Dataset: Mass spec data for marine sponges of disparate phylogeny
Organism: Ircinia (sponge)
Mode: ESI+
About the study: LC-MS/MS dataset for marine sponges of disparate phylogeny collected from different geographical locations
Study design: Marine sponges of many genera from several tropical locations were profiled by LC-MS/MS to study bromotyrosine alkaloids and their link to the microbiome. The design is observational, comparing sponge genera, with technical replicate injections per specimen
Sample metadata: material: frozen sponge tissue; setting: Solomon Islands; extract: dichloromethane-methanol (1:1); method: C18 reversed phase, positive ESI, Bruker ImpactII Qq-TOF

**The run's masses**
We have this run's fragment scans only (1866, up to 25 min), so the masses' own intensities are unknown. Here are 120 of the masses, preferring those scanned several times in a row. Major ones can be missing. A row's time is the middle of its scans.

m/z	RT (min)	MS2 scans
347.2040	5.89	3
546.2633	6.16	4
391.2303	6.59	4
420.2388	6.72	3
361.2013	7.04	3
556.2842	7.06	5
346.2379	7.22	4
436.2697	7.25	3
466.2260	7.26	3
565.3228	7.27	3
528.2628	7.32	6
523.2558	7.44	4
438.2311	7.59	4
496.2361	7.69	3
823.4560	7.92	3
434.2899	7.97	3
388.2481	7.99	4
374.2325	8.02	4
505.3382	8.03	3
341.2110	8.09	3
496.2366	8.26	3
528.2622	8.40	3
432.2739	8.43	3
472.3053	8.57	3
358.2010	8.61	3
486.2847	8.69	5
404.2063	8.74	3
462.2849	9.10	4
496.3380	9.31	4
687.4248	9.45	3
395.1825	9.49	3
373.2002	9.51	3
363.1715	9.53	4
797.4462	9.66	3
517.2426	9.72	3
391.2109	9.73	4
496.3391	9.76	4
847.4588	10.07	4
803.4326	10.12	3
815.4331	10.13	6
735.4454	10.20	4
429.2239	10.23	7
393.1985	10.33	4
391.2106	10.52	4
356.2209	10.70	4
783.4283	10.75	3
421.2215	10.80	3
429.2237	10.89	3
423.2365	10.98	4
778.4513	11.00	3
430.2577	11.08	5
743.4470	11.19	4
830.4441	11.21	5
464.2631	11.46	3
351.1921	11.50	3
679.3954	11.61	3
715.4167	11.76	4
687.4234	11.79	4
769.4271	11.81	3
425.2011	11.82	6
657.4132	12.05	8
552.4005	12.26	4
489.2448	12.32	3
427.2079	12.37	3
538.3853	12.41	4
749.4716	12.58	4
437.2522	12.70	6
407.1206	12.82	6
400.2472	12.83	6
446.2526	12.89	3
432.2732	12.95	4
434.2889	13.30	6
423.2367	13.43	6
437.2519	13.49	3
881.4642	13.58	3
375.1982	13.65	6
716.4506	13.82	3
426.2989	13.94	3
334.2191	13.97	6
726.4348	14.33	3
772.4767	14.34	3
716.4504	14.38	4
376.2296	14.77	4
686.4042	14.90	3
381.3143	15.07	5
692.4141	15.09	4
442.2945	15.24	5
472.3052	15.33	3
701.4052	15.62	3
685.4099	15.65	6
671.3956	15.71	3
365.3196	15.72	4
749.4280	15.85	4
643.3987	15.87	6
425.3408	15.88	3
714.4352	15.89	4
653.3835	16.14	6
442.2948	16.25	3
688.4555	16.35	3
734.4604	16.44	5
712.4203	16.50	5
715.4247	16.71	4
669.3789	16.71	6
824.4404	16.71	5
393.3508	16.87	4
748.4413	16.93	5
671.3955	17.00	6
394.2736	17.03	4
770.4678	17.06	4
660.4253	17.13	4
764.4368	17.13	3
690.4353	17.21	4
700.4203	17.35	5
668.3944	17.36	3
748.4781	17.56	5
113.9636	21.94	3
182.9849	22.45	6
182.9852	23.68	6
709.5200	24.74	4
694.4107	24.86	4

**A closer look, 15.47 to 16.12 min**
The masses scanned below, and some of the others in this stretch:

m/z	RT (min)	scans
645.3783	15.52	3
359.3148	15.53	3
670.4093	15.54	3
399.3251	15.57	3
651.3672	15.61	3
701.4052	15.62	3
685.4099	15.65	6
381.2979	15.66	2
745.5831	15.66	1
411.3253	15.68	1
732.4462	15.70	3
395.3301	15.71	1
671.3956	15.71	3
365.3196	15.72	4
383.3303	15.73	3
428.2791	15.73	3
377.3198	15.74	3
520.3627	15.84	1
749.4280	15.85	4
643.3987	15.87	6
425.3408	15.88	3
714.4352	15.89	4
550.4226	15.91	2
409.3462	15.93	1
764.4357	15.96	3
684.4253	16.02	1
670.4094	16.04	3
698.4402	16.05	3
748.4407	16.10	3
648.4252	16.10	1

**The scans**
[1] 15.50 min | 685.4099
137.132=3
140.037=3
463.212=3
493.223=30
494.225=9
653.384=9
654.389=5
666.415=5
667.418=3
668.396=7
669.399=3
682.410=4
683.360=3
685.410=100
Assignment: Mass differences fit CH4O to 653.384.

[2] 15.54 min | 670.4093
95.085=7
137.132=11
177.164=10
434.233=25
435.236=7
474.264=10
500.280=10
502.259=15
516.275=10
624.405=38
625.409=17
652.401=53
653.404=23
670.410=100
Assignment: Likely formula C42H55NO6 ([M+H]+, ion C42H56NO6+).
Peak assignments: m/z 670.410 C42H56NO6+ (precursor); m/z 652.401 C42H54NO5+ (H2O lost); m/z 624.405 C41H54NO4+ (CH2O2 lost); m/z 516.275 C32H38NO5+ (C10H18O lost); m/z 502.259 C31H36NO5+ (C11H20O lost); m/z 500.280 C32H38NO4+ (C10H18O2 lost); m/z 474.264 C30H36NO4+ (C12H20O2 lost); m/z 434.233 C27H32NO4+; m/z 95.085 C7H11+

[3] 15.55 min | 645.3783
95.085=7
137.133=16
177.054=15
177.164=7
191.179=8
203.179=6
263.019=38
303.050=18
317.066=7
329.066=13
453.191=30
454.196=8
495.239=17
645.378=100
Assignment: Candidate ion formulas, none certain: C40H53O7+, score 0.17. Small ions: 95.085 C7H11+.

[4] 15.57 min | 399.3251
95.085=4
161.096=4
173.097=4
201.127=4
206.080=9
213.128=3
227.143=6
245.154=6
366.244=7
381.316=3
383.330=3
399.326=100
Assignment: Likely formula C27H42O2 ([M+H]+, ion C27H43O2+).
Candidates for C27H42O2 [M+H]+, with the chance of each: CC(C)CCCC(C)C1CCC2C3=C(CCC21C)C1(C)CCC(O)CC1=CC3=O: 13%; CC(C)CCCC(C)C1CCC2C3CCC45OC4C(=O)C=CC5(C)C3CCC12C: 5%; CC(C)CCCC(C)C1CCC2C3C=CC4=CC(=O)C(O)CC4(C)C3CCC12C: 4%; CC(C)CCCC(C)C1CCC2C3C=CC4=CC(=O)CC(O)C4(C)C3CCC12C: 4%; something else: 74%
Peak assignments: m/z 399.326 C27H43O2+ (precursor); m/z 381.316 C27H41O+ (H2O lost); m/z 245.154 C16H21O2+ (C11H22 lost); m/z 227.143 C16H19O+ (C11H24O lost); m/z 213.128 C15H17O+ (C12H26O lost); m/z 201.127 C14H17O+ (C13H26O lost); m/z 173.097 C12H13O+; m/z 161.096 C11H13O+; m/z 95.085 C7H11+

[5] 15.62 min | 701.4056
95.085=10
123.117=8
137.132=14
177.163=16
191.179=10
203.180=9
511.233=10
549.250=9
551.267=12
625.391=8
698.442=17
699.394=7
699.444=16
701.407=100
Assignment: Small ions: 123.117 C9H15+, 95.085 C7H11+.

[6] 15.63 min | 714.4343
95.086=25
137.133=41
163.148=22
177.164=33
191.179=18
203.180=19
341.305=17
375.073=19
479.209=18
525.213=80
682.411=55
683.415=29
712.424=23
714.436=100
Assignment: Small ions: 163.148 C12H19+, 95.086 C7H11+.

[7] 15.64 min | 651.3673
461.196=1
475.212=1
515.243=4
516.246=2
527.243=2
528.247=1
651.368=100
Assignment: Candidate ion formulas, none certain: C42H51O6+, score 0.12.

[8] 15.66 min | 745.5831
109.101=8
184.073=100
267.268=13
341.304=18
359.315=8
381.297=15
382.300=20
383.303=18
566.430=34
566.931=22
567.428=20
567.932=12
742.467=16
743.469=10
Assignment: Candidate ion formulas, none certain: C41H82N2O7P+, score 0.16. Small ions: 109.101 C8H13+.

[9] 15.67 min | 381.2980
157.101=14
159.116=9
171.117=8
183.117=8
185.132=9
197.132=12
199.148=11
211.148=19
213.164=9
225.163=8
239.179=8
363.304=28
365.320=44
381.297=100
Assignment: Best ion formula, uncertain: C21H42NaO4+. This ion alone may not settle the call.

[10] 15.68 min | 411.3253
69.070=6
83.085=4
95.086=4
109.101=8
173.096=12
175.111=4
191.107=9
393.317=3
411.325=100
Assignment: Composition C28H43O2+; not identified further. Likely class: Steroids and steroid derivatives.
Peak assignments: m/z 411.325 C28H43O2+ (precursor); m/z 393.317 C28H41O+ (H2O lost); m/z 191.107 C12H15O2+; m/z 175.111 C12H15O+; m/z 173.096 C12H13O+; m/z 109.101 C8H13+; m/z 95.086 C7H11+; m/z 83.085 C6H11+; m/z 69.070 C5H9+

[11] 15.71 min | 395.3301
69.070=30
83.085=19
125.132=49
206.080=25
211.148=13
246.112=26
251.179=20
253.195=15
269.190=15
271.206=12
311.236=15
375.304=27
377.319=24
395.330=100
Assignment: Composition C28H43O+; not identified further. Likely class: Steroids and steroid derivatives.
Peak assignments: m/z 395.330 C28H43O+ (precursor); m/z 377.319 C28H41+ (H2O lost); m/z 311.236 C22H31O+ (C6H12 lost); m/z 271.206 C19H27O+ (C9H16 lost); m/z 269.190 C19H25O+ (C9H18 lost); m/z 253.195 C19H25+ (C9H18O lost); m/z 251.179 C19H23+ (C9H20O lost); m/z 211.148 C16H19+ (C12H24O lost); m/z 125.132 C9H17+; m/z 83.085 C6H11+; m/z 69.070 C5H9+

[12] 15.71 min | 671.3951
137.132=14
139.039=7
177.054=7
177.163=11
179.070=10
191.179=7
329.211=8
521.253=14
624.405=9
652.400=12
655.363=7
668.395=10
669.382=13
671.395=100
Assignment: Unknown.

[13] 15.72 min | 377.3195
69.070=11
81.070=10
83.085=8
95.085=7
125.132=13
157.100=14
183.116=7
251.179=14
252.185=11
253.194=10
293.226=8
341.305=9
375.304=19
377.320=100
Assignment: Composition C28H41+; not identified further.
Peak assignments: m/z 377.320 C28H41+ (precursor); m/z 293.226 C22H29+ (C6H12 lost); m/z 253.194 C19H25+ (C9H16 lost); m/z 251.179 C19H23+ (C9H18 lost); m/z 183.116 C14H15+ (C14H26 lost); m/z 157.100 C12H13+; m/z 125.132 C9H17+; m/z 95.085 C7H11+; m/z 83.085 C6H11+; m/z 81.070 C6H9+; m/z 69.070 C5H9+

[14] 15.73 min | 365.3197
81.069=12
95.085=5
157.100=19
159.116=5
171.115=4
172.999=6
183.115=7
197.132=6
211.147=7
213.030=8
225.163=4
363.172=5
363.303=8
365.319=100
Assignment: Composition C27H41+; not identified further.
Peak assignments: m/z 365.319 C27H41+ (precursor); m/z 225.163 C17H21+ (C10H20 lost); m/z 211.147 C16H19+ (C11H22 lost); m/z 197.132 C15H17+ (C12H24 lost); m/z 183.115 C14H15+ (C13H26 lost); m/z 171.115 C13H15+ (C14H26 lost); m/z 159.116 C12H15+; m/z 157.100 C12H13+; m/z 95.085 C7H11+; m/z 81.069 C6H9+

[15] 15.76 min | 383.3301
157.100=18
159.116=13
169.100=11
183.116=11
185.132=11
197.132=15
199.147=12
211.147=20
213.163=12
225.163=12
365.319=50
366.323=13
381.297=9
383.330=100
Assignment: Composition C27H43O+; not identified further. Likely class: Steroids and steroid derivatives.
Candidates, with the chance of each: CC(C)CCCC(C)C1CC=C2C3=C(CCC21C)C1(C)CCC(O)CC1=CC3 as [M+H]+: 8%; CC(C)CCCC(C)C1CCC2C3C(O)C=C4CC(O)CCC4(C)C3CC(O)C12C as [M+H-2H2O]+: 6%; something else: 86%
Peak assignments: m/z 383.330 C27H43O+ (precursor); m/z 365.319 C27H41+ (H2O lost); m/z 225.163 C17H21+ (C10H22O lost); m/z 213.163 C16H21+ (C11H22O lost); m/z 211.147 C16H19+ (C11H24O lost); m/z 199.147 C15H19+ (C12H24O lost); m/z 197.132 C15H17+ (C12H26O lost); m/z 185.132 C14H17+ (C13H26O lost); m/z 183.116 C14H15+; m/z 169.100 C13H13+; m/z 159.116 C12H15+; m/z 157.100 C12H13+

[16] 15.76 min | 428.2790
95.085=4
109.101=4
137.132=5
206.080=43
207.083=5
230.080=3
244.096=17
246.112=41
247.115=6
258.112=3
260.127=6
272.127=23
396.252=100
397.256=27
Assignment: Likely formula C26H37NO4 ([M+H]+, ion C26H38NO4+).
Peak assignments: m/z 396.252 C25H34NO3+ (CH4O lost); m/z 272.127 C16H18NO3+ (C10H20O lost); m/z 260.127 C15H18NO3+ (C11H20O lost); m/z 246.112 C14H16NO3+ (C12H22O lost); m/z 244.096 C14H14NO3+ (C12H24O lost); m/z 206.080 C11H12NO3+

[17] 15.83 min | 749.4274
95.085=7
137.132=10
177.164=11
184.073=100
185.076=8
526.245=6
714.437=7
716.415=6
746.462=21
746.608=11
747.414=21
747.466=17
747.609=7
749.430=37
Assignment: Small ions: 95.085 C7H11+.

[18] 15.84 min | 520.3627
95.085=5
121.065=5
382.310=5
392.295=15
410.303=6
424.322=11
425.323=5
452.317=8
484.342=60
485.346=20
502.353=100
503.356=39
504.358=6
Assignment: Best ion formula, uncertain: C30H50NO6+.
Peak assignments: m/z 502.353 C30H48NO5+ (H2O lost); m/z 484.342 C30H46NO4+ (2 H2O lost); m/z 452.317 C29H42NO3+; m/z 424.322 C28H42NO2+; m/z 410.303 C27H40NO2+; m/z 392.295 C27H38NO+; m/z 382.310 C26H40NO+ (C4H10O5 lost); m/z 121.065 C8H9O+; m/z 95.085 C7H11+

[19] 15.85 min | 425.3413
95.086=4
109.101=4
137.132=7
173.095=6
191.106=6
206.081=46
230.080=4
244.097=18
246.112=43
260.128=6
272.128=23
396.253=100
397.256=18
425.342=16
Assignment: Composition C29H45O2+; not identified further. A better scan would help confirm this. Some main peaks are unassigned, so the spectrum may be mixed.

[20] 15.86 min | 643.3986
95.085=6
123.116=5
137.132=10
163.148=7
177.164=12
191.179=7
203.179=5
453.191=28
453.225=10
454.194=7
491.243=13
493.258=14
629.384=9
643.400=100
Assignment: Small ions: 163.148 C12H19+, 123.116 C9H15+, 95.085 C7H11+.

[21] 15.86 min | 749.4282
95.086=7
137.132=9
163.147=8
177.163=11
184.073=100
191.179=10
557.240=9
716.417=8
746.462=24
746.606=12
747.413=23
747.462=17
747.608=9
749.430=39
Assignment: Small ions: 95.086 C7H11+.

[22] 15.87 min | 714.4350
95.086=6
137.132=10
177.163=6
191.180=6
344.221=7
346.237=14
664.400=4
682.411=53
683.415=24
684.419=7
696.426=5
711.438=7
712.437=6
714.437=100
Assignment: Likely formula C44H59NO7 ([M+H]+, ion C44H60NO7+). Likely class: Prenol lipids.
Candidates for C44H59NO7 [M+H]+, with the chance of each: C=C1CCCC2C1(C)CCC(C)C2(C)Cc1cc(C(=O)OC)c(O)c(NC2=CC(=O)C(=O)C(CC3(C)C(C)CCC4(C)C(C)=CCCC43)=C2O)c1O: 49%; something else: 51%
Peak assignments: m/z 714.437 C44H60NO7+ (precursor); m/z 696.426 C44H58NO6+ (H2O lost); m/z 682.411 C43H56NO6+ (CH4O lost); m/z 664.400 C43H54NO5+; m/z 346.237 C21H32NO3+; m/z 344.221 C21H30NO3+; m/z 191.180 C14H23+; m/z 95.086 C7H11+

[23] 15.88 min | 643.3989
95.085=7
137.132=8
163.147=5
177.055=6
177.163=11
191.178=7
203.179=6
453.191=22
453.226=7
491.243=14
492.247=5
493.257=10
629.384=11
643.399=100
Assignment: Small ions: 95.085 C7H11+.

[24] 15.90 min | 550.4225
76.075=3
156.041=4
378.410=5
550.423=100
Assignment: A weak lead: LPE O-24:1, C29H60NO6P, [M+H]+. A better scan would help confirm this.
Peak assignments: m/z 550.423 C29H61NO6P+ (precursor); m/z 378.410 C26H52N+ (C3H9O6P lost); m/z 156.041 C3H11NO4P+; m/z 76.075 C3H10NO+

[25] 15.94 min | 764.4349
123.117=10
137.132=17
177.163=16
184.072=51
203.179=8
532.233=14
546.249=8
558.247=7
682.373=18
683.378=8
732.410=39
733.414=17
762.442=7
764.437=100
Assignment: Mass differences fit CH4O to 732.410. Small ions: 123.117 C9H15+.

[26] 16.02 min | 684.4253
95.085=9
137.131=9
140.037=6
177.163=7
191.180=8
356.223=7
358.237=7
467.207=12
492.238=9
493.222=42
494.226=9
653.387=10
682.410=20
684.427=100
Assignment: Small ions: 95.085 C7H11+.

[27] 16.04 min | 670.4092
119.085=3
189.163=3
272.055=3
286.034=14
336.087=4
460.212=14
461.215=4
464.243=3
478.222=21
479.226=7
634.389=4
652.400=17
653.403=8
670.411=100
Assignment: Candidate ion formulas, none certain: C42H56NO6+, score 0.56; C35H61NO9P+, score 0.42. If C42H56NO6+: assigned ions: 652.400 C42H54NO5+, 634.389 C42H52NO4+, 478.222 C28H32NO6+, 464.243 C28H34NO5+, 460.212 C28H30NO5+, 336.087 C19H14NO5+, 286.034 C14H8NO6+, 272.055 C14H10NO5+, 189.163 C14H21+, 119.085 C9H11+. Mass differences fit H2O to 652.400, 2 H2O to 634.389.

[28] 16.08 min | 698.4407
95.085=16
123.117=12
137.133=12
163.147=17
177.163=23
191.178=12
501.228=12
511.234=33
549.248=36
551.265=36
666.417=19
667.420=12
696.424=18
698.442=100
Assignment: Mass differences fit CH4O to 666.417. Small ions: 163.147 C12H19+, 123.117 C9H15+, 95.085 C7H11+.

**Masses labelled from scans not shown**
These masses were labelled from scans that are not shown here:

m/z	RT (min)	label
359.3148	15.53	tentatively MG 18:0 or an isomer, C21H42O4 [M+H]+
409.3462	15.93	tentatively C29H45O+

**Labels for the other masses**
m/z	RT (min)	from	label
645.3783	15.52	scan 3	unknown
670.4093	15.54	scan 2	probably C42H55NO6 [M+H]+
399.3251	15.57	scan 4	probably C27H42O2 [M+H]+
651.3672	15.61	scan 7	unknown
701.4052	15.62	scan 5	unknown
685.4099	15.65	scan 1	unknown
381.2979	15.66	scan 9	tentatively C21H42NaO4+
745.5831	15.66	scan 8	unknown
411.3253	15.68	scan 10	C28H43O2+
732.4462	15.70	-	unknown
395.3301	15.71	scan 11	C28H43O+
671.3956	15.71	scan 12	unknown
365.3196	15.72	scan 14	C27H41+
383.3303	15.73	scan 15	C27H43O+
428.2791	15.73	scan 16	probably C26H37NO4 [M+H]+
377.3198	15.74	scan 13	C28H41+
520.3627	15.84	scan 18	tentatively C30H50NO6+
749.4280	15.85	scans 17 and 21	unknown
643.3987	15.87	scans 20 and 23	unknown
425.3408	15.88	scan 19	probably C29H45O2+ (the spectrum may be mixed)
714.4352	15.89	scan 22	probably C44H59NO7 [M+H]+
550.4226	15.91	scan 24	tentatively LPE O-24:1, C29H60NO6P [M+H]+
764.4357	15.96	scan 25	unknown
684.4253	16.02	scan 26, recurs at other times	unknown (perhaps background, or a peak's tail)
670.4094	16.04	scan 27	unknown
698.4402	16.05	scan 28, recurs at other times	unknown (perhaps background, or a peak's tail)
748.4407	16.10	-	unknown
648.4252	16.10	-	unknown